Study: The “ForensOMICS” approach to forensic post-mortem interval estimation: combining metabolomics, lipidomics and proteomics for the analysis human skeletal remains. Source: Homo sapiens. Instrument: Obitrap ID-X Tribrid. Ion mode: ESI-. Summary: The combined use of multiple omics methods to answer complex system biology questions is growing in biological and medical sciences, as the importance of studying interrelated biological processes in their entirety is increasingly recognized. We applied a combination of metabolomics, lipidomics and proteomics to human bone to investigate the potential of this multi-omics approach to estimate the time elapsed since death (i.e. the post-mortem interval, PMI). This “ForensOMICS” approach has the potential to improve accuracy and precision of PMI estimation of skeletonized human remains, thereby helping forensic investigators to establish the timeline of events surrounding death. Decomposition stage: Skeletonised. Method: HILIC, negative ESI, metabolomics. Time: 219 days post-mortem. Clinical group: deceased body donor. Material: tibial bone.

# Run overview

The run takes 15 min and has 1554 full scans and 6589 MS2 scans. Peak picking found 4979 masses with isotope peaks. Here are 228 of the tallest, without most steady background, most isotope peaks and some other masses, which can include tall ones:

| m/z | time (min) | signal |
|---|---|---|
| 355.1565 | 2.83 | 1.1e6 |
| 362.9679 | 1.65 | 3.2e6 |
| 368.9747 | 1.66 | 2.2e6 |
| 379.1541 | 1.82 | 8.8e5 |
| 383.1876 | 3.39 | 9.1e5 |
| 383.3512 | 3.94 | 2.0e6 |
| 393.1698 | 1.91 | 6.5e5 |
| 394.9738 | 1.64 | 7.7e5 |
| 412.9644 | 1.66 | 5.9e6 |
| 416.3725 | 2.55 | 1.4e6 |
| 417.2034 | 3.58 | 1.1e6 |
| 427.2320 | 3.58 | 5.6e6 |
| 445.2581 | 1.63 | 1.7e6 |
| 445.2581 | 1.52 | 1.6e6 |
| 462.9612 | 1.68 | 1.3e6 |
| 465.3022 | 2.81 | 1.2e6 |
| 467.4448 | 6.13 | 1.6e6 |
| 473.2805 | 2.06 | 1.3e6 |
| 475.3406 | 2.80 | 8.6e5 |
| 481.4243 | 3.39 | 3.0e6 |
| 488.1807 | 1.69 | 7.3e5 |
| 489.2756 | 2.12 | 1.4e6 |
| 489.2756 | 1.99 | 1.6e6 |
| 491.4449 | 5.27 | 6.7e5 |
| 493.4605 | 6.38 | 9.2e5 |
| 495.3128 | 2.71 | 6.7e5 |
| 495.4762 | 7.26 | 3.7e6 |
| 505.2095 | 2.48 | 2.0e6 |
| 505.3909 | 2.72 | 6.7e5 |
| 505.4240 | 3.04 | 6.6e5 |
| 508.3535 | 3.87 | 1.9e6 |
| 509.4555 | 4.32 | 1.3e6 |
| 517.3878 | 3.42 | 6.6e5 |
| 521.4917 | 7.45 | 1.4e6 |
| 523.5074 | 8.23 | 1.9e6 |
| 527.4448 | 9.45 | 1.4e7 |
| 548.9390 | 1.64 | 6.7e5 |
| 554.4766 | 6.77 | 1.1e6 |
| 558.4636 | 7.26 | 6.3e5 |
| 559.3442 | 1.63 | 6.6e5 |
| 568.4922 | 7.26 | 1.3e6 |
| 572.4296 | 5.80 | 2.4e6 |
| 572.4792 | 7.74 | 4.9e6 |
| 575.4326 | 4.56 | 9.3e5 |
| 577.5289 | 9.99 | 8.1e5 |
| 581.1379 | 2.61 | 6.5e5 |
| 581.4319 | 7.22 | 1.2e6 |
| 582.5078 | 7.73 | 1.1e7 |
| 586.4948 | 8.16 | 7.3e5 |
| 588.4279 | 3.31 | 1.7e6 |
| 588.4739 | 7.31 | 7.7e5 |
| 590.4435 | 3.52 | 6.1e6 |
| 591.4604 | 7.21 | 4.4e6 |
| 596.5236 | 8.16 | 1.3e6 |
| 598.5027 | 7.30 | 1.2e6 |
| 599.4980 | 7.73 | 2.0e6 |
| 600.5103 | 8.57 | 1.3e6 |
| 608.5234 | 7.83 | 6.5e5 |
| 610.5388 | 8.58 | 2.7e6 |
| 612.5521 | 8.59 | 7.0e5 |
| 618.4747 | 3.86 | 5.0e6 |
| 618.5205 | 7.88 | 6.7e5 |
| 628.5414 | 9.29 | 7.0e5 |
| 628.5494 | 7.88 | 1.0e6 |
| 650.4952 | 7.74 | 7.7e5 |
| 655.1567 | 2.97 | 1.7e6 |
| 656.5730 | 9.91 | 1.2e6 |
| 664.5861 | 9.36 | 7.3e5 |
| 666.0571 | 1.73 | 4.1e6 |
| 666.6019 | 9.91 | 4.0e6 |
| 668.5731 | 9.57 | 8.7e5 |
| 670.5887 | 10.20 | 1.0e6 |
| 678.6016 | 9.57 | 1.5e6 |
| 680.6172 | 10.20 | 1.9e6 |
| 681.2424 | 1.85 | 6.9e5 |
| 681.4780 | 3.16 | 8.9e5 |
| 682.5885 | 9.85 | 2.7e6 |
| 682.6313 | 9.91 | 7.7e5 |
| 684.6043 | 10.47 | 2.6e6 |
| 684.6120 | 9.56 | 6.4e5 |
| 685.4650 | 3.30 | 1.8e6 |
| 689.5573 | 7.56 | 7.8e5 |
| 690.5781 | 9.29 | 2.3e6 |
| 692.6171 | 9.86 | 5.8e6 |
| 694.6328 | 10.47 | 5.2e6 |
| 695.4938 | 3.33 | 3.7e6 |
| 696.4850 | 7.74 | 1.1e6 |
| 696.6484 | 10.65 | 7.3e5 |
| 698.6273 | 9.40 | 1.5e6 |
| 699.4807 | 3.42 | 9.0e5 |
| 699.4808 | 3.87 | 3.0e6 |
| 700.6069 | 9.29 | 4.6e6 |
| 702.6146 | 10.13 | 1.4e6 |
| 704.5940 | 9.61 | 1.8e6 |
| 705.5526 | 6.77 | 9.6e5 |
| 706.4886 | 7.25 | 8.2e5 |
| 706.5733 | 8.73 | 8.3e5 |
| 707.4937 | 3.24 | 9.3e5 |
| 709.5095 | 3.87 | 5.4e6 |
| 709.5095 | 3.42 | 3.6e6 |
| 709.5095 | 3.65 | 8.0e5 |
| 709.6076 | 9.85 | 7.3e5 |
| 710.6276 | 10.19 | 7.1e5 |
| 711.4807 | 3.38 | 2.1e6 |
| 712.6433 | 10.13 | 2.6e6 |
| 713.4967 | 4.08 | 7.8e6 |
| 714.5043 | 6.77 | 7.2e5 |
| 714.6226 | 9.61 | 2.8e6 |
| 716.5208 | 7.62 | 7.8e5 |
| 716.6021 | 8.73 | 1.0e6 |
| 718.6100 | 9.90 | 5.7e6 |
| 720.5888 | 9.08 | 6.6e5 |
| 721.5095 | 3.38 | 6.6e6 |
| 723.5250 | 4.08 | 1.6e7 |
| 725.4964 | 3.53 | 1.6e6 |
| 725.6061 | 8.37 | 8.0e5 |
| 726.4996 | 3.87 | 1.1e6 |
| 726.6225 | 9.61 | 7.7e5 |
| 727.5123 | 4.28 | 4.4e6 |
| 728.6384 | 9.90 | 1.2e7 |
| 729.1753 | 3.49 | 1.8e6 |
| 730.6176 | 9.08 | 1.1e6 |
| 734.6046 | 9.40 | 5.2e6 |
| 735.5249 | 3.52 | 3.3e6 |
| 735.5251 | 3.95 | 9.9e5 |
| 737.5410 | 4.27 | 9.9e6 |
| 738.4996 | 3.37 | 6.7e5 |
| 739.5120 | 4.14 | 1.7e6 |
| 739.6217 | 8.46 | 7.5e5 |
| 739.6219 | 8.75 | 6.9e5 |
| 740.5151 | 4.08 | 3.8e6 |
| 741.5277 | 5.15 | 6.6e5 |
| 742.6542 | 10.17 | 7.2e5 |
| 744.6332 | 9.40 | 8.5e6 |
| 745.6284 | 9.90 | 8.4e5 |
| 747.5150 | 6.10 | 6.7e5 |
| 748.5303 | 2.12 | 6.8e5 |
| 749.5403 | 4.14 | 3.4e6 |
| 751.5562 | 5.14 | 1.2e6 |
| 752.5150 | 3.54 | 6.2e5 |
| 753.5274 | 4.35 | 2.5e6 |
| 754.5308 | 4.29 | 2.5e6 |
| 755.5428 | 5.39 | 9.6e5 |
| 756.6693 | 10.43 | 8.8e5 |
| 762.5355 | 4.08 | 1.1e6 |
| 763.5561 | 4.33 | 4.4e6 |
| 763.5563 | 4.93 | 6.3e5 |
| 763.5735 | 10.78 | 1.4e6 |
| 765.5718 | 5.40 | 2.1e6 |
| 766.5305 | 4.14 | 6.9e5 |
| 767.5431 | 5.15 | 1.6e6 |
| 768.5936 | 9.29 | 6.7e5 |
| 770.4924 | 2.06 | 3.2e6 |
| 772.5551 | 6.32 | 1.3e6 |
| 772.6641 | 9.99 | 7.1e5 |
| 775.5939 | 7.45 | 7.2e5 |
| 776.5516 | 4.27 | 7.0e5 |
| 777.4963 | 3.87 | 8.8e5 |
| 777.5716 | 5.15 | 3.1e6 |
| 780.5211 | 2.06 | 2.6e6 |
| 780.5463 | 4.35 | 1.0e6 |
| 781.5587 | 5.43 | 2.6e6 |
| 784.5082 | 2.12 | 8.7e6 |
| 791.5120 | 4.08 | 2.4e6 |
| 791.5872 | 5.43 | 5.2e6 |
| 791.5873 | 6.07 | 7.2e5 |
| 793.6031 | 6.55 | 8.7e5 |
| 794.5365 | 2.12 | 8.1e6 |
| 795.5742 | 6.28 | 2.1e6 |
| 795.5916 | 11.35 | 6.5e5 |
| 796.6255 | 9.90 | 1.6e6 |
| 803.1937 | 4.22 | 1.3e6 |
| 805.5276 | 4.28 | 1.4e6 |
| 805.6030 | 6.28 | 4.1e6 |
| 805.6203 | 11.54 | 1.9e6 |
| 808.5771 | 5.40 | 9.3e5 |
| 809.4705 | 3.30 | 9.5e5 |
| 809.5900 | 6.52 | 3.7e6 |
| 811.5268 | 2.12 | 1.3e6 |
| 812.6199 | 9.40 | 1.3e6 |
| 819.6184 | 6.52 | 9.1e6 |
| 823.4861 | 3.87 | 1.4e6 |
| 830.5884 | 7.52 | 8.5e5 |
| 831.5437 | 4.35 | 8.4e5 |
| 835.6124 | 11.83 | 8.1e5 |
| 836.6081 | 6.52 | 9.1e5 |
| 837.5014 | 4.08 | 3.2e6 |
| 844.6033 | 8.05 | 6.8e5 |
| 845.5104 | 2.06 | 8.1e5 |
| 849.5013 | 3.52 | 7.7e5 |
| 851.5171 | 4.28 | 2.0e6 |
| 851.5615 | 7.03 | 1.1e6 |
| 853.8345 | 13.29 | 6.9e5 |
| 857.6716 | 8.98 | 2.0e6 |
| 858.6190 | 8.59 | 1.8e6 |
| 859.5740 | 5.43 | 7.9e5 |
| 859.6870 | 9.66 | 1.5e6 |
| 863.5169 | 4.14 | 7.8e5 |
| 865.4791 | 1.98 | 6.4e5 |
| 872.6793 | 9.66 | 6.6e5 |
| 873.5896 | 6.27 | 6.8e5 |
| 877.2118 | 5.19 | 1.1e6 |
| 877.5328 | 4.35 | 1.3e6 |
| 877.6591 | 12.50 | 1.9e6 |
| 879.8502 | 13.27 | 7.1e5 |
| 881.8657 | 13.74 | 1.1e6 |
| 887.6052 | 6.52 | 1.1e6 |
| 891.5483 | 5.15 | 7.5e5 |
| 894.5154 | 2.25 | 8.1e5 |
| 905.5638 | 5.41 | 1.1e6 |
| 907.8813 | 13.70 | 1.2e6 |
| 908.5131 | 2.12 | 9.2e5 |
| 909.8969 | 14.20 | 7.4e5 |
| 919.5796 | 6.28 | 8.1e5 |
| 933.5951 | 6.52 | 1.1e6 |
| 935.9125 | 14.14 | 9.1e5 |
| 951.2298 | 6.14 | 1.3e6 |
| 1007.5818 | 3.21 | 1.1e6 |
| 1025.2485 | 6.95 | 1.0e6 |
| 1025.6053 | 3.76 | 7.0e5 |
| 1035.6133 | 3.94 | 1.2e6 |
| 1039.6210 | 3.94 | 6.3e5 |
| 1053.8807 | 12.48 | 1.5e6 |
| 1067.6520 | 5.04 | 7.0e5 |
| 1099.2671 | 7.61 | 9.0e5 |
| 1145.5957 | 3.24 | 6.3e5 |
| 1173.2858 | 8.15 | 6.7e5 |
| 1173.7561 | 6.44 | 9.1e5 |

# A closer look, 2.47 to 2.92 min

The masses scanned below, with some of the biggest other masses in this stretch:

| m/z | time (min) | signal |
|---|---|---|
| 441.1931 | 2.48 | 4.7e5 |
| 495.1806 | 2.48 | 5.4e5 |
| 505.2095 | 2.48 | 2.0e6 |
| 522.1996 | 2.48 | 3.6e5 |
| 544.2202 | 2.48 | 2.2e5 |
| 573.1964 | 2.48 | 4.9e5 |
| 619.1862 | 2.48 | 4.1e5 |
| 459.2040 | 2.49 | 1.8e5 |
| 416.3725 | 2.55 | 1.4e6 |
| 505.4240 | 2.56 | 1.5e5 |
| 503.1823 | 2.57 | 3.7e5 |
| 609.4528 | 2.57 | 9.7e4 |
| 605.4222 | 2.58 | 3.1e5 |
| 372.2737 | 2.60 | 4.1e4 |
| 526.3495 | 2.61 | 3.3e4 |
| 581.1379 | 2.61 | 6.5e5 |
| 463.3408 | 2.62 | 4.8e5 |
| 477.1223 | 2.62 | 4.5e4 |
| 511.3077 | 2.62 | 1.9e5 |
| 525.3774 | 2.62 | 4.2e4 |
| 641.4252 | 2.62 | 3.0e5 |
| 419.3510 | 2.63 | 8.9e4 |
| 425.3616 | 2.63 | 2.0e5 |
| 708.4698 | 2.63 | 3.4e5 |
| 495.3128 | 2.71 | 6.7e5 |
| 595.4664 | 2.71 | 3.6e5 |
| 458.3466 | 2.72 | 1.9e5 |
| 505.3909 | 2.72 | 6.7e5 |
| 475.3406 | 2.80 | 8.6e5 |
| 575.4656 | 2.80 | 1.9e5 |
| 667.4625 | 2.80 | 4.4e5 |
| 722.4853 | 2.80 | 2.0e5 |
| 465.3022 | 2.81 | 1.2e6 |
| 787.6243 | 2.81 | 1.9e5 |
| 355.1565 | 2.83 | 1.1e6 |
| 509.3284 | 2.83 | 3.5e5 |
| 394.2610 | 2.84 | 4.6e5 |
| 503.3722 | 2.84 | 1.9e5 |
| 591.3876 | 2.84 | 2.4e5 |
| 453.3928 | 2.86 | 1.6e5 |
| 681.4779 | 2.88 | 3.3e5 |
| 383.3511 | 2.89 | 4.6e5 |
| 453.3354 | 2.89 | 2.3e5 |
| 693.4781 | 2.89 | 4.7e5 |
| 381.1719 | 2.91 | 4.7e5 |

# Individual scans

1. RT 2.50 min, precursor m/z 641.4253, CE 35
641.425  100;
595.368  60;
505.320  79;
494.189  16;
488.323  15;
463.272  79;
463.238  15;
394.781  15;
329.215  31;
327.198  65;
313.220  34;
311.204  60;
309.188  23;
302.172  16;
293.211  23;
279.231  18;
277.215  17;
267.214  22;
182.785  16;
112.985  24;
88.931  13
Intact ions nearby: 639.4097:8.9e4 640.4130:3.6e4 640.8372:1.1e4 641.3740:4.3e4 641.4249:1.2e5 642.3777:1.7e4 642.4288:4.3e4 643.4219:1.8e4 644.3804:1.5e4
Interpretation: Best ion formula, uncertain: C36H65O5S2-.

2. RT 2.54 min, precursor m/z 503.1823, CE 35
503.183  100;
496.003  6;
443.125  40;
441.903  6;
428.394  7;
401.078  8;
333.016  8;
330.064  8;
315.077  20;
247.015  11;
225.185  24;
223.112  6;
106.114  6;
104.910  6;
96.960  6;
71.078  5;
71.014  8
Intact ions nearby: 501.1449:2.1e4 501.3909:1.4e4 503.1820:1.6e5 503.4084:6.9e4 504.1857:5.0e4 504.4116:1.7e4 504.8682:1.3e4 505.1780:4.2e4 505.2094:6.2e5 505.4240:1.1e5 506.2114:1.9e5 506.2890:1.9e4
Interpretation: Formula candidates: C28H27N2O7- 0.09. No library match.

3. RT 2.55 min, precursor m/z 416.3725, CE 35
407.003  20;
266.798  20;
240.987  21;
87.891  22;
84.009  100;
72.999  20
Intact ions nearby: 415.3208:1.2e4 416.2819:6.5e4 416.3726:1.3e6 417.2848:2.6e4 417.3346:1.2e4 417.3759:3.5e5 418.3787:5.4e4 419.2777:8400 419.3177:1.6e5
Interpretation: Formula candidates: C24H50NO4- 0.08. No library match.

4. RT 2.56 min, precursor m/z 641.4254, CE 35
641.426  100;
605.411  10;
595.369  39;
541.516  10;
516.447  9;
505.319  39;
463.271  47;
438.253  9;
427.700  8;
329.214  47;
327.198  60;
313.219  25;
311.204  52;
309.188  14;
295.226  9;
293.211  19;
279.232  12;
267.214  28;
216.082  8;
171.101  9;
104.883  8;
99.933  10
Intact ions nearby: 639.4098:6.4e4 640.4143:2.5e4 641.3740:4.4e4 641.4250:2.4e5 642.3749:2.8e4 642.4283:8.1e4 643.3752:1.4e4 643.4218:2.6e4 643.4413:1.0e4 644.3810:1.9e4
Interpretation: Best ion formula, uncertain: C36H65O5S2-.
Fragment ions:
- 641.426 = precursor
- 313.219 = C18H33O2S-
- 311.204 = C18H31O2S-
- 309.188 = C18H29O2S-
- 295.226 = C18H31O3-
- 293.211 = C18H29O3-
- 279.232 = C18H31O2-
- 267.214 = C17H31S-
- 171.101 = C9H15O3-

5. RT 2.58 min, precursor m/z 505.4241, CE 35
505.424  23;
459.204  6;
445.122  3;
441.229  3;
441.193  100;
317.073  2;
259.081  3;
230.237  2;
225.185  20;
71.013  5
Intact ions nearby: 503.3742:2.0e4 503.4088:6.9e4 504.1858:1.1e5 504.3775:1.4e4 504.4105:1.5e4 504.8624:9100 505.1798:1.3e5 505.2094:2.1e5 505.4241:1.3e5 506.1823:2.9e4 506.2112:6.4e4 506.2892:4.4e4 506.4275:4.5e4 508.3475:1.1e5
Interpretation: Best ion formula, uncertain: C32H57O4-. Some main peaks are unassigned, so the spectrum may be mixed. The spectrum may be mixed.

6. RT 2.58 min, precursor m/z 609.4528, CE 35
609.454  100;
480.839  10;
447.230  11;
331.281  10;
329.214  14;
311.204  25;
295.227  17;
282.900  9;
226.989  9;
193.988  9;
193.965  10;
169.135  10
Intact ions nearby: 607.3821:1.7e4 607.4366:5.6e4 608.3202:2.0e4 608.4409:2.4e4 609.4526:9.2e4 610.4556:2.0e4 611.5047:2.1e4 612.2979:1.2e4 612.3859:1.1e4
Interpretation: Best ion formula, uncertain: C36H63O7-. What was isolated is the M+2 isotope of that ion.

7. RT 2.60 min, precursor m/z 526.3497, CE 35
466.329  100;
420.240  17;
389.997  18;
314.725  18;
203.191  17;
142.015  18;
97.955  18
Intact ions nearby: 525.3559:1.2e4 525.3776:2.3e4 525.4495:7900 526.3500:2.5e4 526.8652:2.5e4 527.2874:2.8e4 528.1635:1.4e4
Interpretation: C25H53NO8P-; most likely C24H52NO6P as [M+HCOO]-. No structure assigned. Class: Glycerophospholipids. This scan alone may not settle the call.
Fragment ions:
- 466.329 = C23H49NO6P- (C2H4O2 lost)
- 142.015 = C5H4NO4-

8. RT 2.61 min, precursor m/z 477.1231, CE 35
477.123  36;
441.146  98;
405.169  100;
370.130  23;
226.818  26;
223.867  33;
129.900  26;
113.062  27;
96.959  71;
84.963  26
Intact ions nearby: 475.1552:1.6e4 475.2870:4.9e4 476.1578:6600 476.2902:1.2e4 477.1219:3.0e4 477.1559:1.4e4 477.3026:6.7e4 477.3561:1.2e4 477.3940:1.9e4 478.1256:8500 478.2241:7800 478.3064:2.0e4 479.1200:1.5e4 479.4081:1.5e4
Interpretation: Neutral losses: HCl to 441.146. Formula: undetermined. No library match. The spectrum may be mixed.

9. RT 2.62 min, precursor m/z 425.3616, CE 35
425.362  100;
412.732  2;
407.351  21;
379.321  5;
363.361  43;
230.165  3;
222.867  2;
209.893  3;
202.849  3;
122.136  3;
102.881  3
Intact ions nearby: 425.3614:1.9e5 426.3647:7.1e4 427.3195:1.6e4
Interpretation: C26H49O4-; most likely C26H50O4 as [M-H]-. No structure assigned.
Fragment ions:
- 425.362 = precursor
- 407.351 = C26H47O3- (H2O lost)
- 379.321 = C24H43O3- (C2H6O lost)
- 363.361 = C25H47O- (CH2O3 lost)
Chance of each structure for C26H50O4 [M-H]-:
- 7% Hexacosanedioate, O=C(O)CCCCCCCCCCCCCCCCCCCCCCCCC(=O)O
- 93% something else

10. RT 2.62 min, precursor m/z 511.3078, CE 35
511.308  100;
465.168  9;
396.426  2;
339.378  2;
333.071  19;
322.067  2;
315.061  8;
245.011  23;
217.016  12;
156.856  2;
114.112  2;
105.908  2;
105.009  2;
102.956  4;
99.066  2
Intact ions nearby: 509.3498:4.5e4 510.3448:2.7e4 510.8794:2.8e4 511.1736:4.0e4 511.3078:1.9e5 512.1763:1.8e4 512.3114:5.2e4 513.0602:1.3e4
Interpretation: Best ion formula, uncertain: C28H47O6S-. This ion alone may not settle the call.

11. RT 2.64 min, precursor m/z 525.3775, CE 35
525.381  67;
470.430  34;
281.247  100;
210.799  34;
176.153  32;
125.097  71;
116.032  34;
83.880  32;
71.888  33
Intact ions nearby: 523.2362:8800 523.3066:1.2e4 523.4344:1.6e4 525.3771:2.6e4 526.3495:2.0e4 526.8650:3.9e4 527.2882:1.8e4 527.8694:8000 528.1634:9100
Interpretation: The ion is C30H53O7-. This scan alone may not settle the call.

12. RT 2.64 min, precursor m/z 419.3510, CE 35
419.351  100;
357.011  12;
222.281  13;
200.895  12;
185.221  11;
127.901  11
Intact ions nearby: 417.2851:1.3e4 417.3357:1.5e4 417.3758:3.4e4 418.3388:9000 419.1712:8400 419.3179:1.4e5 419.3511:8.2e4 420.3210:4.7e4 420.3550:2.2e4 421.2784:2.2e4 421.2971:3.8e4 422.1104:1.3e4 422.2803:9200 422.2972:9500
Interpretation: The ion is C27H47O3-. Possibly formed in the source. The spectrum may be mixed.

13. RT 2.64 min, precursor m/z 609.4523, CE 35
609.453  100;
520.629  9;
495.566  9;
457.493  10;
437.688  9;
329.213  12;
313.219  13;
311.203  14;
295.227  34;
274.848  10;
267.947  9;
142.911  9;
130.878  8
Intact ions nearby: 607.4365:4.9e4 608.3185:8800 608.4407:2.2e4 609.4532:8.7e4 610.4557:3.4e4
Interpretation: Formula candidates: C32H66O8P- 0.48. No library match.

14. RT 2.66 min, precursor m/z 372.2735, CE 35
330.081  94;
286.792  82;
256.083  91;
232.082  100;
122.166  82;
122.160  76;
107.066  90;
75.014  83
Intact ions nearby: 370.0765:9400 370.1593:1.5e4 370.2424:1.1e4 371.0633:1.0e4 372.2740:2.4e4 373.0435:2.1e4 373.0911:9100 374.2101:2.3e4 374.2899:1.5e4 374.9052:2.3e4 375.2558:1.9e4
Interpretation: Best ion formula, uncertain: C20H38NO5-. This scan alone may not settle the call. Some main peaks are unassigned, so the spectrum may be mixed.

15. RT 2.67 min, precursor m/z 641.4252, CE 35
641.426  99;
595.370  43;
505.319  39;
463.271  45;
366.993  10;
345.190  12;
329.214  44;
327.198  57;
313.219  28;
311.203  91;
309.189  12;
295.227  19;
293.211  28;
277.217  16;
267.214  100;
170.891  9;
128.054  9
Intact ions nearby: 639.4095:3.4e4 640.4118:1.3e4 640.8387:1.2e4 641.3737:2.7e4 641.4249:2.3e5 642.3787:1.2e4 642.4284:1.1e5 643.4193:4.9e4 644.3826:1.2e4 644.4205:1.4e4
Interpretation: Best ion formula, uncertain: C36H65O5S2-.
Fragment ions:
- 641.426 = precursor
- 329.214 = C18H33O3S-
- 295.227 = C18H31O3-
- 293.211 = C18H29O3-
- 277.217 = C18H29O2-
- 267.214 = C17H31S-

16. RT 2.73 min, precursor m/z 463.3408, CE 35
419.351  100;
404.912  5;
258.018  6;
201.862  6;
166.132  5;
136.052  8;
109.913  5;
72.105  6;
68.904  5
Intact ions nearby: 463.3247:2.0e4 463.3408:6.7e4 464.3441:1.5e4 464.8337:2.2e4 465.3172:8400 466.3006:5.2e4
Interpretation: Best ion formula, uncertain: C28H47O5-.
Fragment ions:
- 419.351 = C27H47O3- (CO2 lost)

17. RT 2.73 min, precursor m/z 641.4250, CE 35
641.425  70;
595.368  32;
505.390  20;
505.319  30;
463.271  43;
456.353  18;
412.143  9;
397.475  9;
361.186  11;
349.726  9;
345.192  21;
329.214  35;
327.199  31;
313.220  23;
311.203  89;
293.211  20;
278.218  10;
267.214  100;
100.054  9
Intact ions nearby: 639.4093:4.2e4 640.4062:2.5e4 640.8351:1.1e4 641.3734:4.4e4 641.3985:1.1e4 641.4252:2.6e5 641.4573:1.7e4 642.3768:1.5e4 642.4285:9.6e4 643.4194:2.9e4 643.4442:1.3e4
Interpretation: Best ion formula, uncertain: C36H65O5S2-.
Fragment ions:
- 641.425 = precursor
- 361.186 = C18H33O3S2-
- 345.192 = C18H33O2S2-
- 327.199 = C18H31O3S-
- 313.220 = C18H33O2S-
- 293.211 = C18H29O3-
- 267.214 = C17H31S-

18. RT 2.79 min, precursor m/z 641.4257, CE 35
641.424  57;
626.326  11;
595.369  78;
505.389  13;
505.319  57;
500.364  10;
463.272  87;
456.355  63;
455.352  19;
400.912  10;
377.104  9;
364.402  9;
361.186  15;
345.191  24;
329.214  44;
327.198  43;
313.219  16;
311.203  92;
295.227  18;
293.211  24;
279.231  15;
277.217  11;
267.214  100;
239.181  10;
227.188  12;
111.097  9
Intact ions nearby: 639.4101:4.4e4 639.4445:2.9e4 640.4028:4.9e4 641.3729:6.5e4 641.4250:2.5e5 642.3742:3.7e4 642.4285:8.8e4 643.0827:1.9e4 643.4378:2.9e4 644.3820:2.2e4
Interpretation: Best ion formula, uncertain: C36H65O5S2-.
Fragment ions:
- 641.424 = precursor
- 455.352 = C27H51O3S-
- 361.186 = C18H33O3S2-
- 313.219 = C18H33O2S-
- 295.227 = C18H31O3-
- 293.211 = C18H29O3-
- 279.231 = C18H31O2-
- 277.217 = C18H29O2-
- 267.214 = C17H31S-

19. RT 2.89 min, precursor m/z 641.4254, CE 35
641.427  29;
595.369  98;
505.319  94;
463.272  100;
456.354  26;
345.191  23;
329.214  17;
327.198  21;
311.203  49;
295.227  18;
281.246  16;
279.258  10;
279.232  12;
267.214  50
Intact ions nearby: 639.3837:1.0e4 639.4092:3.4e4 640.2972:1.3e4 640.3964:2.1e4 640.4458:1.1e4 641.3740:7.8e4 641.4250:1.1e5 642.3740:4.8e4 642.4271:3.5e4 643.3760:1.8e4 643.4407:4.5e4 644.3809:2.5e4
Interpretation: Best ion formula, uncertain: C36H65O5S2-. Some main peaks are unassigned, so the spectrum may be mixed.

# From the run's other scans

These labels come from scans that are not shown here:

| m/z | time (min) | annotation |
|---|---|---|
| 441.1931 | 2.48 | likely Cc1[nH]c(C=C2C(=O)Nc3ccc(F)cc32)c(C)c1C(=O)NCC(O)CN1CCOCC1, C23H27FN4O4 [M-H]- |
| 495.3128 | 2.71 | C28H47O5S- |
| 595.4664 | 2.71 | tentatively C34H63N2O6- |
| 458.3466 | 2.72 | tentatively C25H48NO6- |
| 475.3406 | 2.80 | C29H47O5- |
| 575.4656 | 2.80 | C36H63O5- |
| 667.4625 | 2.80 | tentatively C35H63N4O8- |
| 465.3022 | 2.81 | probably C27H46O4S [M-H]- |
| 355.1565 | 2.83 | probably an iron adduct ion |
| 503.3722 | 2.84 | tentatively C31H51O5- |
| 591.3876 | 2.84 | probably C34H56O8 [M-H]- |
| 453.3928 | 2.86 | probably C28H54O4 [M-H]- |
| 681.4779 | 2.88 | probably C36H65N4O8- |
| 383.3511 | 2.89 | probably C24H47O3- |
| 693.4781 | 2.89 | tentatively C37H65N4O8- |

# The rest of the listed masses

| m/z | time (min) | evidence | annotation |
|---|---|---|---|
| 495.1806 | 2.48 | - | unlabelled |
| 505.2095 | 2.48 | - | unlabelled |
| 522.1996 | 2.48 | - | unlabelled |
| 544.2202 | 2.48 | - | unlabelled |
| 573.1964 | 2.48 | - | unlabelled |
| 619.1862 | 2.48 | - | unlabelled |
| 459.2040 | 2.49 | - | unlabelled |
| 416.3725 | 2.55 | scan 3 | unlabelled |
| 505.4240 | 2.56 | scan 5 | tentatively C32H57O4- (the spectrum may be mixed) |
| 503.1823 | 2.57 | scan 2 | unlabelled |
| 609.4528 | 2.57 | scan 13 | unlabelled |
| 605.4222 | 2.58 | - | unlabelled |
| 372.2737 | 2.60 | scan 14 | tentatively C20H38NO5- (the spectrum may be mixed) |
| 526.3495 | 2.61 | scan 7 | probably C24H52NO6P [M+HCOO]- |
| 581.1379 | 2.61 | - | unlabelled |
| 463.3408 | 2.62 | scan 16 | tentatively C28H47O5- |
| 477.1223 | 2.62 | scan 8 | unlabelled |
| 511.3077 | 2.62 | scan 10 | tentatively C28H47O6S- |
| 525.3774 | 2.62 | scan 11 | probably C30H53O7- |
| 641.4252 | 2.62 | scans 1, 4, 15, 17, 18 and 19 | tentatively C36H65O5S2- |
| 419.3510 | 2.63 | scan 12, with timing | C27H47O3-, probably an in-source fragment of the molecule that gives 463.3408 (tentatively C28H47O5-) |
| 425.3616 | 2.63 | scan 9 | probably C26H50O4 [M-H]- |
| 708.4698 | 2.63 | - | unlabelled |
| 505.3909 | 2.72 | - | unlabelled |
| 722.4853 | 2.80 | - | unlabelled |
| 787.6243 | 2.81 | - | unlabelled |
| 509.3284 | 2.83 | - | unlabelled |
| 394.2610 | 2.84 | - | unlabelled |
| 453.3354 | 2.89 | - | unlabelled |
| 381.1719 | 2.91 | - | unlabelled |